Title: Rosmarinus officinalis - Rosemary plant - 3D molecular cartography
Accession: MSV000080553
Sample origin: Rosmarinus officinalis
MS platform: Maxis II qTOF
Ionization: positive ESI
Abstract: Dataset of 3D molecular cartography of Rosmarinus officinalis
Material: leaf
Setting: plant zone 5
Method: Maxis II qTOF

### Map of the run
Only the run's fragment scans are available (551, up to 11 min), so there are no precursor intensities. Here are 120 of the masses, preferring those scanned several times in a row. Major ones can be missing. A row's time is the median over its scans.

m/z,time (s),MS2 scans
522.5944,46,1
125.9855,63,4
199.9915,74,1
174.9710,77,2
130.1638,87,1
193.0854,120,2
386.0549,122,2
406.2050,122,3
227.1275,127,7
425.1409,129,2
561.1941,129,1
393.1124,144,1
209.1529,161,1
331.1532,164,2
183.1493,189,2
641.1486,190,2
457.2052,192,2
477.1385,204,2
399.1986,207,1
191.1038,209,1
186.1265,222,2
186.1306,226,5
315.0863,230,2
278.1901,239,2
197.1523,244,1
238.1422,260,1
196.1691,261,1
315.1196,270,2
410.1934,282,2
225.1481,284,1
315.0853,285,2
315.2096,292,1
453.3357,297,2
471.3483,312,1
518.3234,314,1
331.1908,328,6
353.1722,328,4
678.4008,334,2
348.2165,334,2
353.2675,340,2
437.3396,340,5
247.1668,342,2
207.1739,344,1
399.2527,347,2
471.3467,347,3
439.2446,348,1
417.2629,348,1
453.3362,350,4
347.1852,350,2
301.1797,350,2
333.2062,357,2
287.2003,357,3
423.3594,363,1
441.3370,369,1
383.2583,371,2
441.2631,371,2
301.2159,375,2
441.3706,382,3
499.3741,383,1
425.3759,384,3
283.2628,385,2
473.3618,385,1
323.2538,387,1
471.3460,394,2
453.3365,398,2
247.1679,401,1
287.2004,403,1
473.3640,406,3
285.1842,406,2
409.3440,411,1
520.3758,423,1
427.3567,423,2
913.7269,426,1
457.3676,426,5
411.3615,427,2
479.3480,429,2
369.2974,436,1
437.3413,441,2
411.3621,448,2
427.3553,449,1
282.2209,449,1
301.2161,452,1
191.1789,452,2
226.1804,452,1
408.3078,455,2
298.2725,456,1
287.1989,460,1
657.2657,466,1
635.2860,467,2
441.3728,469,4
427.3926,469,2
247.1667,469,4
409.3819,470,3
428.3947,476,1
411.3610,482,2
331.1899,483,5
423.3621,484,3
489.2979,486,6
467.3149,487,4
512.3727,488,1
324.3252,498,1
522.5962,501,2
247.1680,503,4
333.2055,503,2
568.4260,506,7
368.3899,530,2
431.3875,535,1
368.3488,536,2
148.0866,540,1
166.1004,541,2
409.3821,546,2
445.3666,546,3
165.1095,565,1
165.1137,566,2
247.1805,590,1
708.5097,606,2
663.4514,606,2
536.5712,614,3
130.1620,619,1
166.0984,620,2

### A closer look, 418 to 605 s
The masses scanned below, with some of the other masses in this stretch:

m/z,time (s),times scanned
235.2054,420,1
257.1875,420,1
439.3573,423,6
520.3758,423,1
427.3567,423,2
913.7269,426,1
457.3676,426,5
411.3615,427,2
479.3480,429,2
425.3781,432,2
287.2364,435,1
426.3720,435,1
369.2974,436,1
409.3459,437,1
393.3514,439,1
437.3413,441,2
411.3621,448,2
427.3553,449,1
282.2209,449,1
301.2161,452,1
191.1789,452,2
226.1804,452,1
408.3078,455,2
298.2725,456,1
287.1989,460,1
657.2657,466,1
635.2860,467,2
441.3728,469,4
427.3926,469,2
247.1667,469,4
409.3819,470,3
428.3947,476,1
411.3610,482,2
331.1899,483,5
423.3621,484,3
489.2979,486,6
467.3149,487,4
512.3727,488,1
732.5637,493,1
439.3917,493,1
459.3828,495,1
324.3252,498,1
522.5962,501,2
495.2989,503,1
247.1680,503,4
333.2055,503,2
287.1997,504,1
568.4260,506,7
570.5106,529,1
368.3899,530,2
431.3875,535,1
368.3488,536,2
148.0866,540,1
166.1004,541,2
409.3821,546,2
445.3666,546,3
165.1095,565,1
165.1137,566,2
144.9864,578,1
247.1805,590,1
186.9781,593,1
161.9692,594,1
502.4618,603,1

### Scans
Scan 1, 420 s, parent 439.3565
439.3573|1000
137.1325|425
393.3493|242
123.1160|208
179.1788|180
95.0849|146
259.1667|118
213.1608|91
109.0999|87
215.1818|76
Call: The ion is C30H47O2+. A better scan would help confirm this.
Fragment ions:
m/z 95.0849 C7H11+
m/z 123.1160 C9H15+
m/z 137.1325 C10H17+
m/z 179.1788 C13H23+
m/z 393.3493 C29H45+
m/z 439.3573 precursor
Possible structures for C30H48O3 [M+H-H2O]+ (probability):
Dulcioic acid, CC1C(C(=O)O)CCC2(C)CCC3(C)C(=CCC4C5(C)CCC(O)C(C)(C)C5CCC43C)C12: 7%
Ursolic acid (Malol), CC1CC(C(=O)O)C2CCC3(C)C(=CCC4C5(C)CCC(O)C(C)(C)C5CCC43C)C2C1C: 6%
Maprounic acid b805169k075, CC1CCC2(C)CCC3(C)C(=CCC4C5(C)CCC(O)C(C)(C)C5CCC43C)C2C1C(=O)O: 6%
CC1CCC2(C(=O)O)CCC3(C)C(=CCC4C5(C)CC(O)CC(C)(C)C5CCC43C)C2C1C: 5%
something else: 76%

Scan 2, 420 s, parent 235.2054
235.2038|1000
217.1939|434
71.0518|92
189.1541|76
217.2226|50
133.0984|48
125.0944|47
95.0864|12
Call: Tentative composition C16H27O+.
Fragment ions:
m/z 217.1939 C16H25+
m/z 235.2038 precursor
Possible structures for C16H26O [M+H]+ (probability):
4-(1-adamantyl)cyclohexan-1-ol, OC1CCC(C23CC4CC(CC(C4)C2)C3)CC1: 11%
tetracyclo[10.2.2.01,10.04,9]hexadecan-14-ol, OC1CC2CCC13CCC1CCCCC1C3C2: 9%
CC(C)C1(O)CC2(CC3CC4CC3CC2C4)C1: 4%
something else: 76%

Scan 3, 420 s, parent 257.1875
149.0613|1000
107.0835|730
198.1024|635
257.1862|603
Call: The ion is C16H26NaO+. This ion alone may not settle the call.

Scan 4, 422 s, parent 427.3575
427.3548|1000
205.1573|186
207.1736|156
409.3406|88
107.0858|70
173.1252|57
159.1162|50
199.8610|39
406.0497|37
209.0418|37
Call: Tentative composition C29H47O2+.
Fragment ions:
m/z 107.0858 C8H11+
m/z 159.1162 C12H15+
m/z 205.1573 C14H21O+
m/z 207.1736 C14H23O+
m/z 427.3548 precursor
Possible structures for C29H46O2 [M+H]+ (probability):
CC(=O)C1CCC2(C)CCC3(C)C(CCC4C5(C)CCC(=O)C(C)(C)C5CCC43C)C12: 8%
CC(C)C(=O)CCC(C)C1CCC2C3CC=C4C(C)(C)C(=O)CCC4(C)C3CCC12C: 8%
CC(C)=CCCC(C)C1(O)CCC2C3CC=C4C(C)(C)C(=O)CCC4(C)C3CCC21C: 3%
something else: 81%

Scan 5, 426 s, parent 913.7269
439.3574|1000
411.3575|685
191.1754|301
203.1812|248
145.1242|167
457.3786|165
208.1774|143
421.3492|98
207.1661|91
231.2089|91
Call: Tentative composition C60H97O6+.

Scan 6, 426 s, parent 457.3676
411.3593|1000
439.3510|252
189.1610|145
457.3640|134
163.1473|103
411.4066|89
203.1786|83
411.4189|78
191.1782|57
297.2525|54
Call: The ion is C30H49O3+. A better scan would help confirm this.
Fragment ions:
m/z 163.1473 C12H19+
m/z 191.1782 C14H23+
m/z 203.1786 C15H23+
m/z 411.3593 C29H47O+
m/z 457.3640 precursor
Possible structures for C30H48O3 [M+H]+ (probability):
Betulinic Acid, C=C(C)C1CCC2(C(=O)O)CCC3(C)C(CCC4C5(C)CCC(O)C(C)(C)C5CCC43C)C12: 13%
Ursolic acid, CC1CCC2(C(=O)O)CCC3(C)C(=CCC4C5(C)CCC(O)C(C)(C)C5CCC43C)C2C1C: 3%
something else: 84%

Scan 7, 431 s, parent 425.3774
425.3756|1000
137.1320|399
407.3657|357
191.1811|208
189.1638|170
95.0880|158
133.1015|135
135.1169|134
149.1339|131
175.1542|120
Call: The ion is C30H49O+.

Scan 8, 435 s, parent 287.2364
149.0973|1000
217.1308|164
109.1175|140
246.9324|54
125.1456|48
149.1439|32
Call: Tentative composition C20H31O+.

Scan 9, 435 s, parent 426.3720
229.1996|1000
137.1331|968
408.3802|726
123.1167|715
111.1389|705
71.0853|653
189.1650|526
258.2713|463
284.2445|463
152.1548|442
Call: Small ions: 123.1167 C9H15+, 71.0853 C5H11+.

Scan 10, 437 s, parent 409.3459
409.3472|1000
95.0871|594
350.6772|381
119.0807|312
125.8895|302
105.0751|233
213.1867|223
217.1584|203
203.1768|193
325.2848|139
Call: Tentative composition C29H45O+. May be an in-source fragment. Much of the strong signal is not assigned to this ion.

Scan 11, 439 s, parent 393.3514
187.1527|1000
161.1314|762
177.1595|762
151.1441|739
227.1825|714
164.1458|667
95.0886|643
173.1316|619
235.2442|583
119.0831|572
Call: Small ions: 173.1316 C13H17+, 161.1314 C12H17+.

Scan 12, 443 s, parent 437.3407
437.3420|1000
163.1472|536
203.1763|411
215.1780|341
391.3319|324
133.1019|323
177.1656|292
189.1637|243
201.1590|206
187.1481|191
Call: The ion is C30H45O2+. A better scan would help confirm this.

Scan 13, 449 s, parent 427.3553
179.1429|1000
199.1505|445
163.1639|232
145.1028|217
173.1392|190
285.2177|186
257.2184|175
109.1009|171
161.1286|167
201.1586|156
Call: Small ions: 173.1392 C7H17N4O+, 109.1009 C8H13+.

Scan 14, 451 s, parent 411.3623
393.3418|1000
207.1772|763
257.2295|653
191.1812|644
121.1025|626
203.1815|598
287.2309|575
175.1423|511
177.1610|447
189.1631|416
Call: Unassigned.

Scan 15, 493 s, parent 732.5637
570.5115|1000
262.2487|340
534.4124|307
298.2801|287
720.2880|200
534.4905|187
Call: The ion is C40H78NO10+. A better scan would help confirm this.

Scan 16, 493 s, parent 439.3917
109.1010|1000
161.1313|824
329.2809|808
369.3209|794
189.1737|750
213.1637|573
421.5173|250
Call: Small ions: 161.1313 C12H17+, 109.1010 C8H13+.

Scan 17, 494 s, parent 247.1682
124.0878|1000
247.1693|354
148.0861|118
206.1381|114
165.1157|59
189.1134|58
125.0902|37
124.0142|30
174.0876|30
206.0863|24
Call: The ion at 124.0878 would be the monomer if this is a proton-bound dimer. Tentative formulas, best first: C16H23O2+ 0.37.

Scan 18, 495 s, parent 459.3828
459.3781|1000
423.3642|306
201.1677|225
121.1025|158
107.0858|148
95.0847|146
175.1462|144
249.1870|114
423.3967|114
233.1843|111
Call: Small ions: 107.0858 C8H11+, 95.0847 C7H11+.

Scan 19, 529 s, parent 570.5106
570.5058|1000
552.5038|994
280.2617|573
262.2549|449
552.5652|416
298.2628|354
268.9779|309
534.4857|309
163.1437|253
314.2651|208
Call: The ion is C34H68NO5+. A better scan would help confirm this.

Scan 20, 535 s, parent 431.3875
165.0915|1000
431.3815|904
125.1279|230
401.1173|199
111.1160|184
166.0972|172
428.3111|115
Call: Small ions: 165.0915 C10H13O2+, 111.1160 C8H15+. Tentative formulas, best first: C29H51O2+ 0.43.

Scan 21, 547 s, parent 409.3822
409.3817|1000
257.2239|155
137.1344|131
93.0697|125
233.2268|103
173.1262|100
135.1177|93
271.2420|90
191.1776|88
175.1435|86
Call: Small ions: 93.0697 C7H9+.

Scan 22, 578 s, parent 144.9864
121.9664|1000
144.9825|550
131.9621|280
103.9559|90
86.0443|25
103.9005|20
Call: Likely inorganic or metal-containing ion.

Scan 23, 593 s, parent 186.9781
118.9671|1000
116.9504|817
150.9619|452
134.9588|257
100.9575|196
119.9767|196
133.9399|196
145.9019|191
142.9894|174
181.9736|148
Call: Likely inorganic or metal-containing ion.

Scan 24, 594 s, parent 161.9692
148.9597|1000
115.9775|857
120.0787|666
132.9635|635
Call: Likely inorganic or metal-containing ion.

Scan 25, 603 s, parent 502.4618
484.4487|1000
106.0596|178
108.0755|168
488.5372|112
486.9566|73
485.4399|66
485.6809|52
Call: Tentative composition C33H60NO2+.
Fragment ions:
m/z 484.4487 C33H58NO+

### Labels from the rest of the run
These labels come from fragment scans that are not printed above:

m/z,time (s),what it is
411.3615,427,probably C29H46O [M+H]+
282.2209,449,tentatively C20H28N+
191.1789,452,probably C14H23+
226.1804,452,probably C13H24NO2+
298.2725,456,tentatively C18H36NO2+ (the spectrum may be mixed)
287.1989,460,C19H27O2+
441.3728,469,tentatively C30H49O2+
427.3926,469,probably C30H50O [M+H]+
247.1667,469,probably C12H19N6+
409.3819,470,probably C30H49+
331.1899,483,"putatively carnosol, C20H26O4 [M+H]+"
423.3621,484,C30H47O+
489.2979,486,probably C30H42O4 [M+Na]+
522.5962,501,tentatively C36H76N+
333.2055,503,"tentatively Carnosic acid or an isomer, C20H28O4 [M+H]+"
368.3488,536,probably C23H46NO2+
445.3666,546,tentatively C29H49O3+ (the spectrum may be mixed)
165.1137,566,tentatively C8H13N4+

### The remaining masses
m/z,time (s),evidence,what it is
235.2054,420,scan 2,tentatively C16H27O+
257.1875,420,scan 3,probably C16H26NaO+
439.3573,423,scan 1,probably C30H47O2+
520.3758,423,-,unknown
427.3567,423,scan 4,tentatively C29H47O2+
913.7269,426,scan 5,tentatively C60H97O6+
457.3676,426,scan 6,probably C30H49O3+
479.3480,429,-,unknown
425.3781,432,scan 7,probably C30H49O+
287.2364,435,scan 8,tentatively C20H31O+
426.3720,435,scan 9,unknown
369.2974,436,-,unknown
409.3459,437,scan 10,tentatively C29H45O+ (the spectrum may be mixed)
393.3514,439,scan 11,unknown
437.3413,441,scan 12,probably C30H45O2+
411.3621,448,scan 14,unknown
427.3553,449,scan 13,unknown
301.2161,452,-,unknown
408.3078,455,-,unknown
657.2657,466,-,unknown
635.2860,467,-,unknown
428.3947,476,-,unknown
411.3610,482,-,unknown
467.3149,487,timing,probably [M+H]+ of the molecule that gives 489.2979 (C30H42O4)
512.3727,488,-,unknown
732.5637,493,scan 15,probably C40H78NO10+
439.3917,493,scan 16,unknown
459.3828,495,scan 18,unknown
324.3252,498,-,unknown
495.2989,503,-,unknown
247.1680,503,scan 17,unknown
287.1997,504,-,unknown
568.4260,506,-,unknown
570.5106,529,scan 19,probably C34H68NO5+
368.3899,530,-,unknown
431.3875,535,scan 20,unknown
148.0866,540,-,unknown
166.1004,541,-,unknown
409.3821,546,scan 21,unknown
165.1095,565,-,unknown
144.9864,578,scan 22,probably an inorganic or metal-containing ion
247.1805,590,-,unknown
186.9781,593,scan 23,probably an inorganic or metal-containing ion
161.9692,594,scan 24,probably an inorganic or metal-containing ion
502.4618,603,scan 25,tentatively C33H60NO2+

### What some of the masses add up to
- At 486 s, 2 masses probably come from one molecule, C30H42O4: 489.2979 [M+Na]+ and 467.3149 [M+H]+.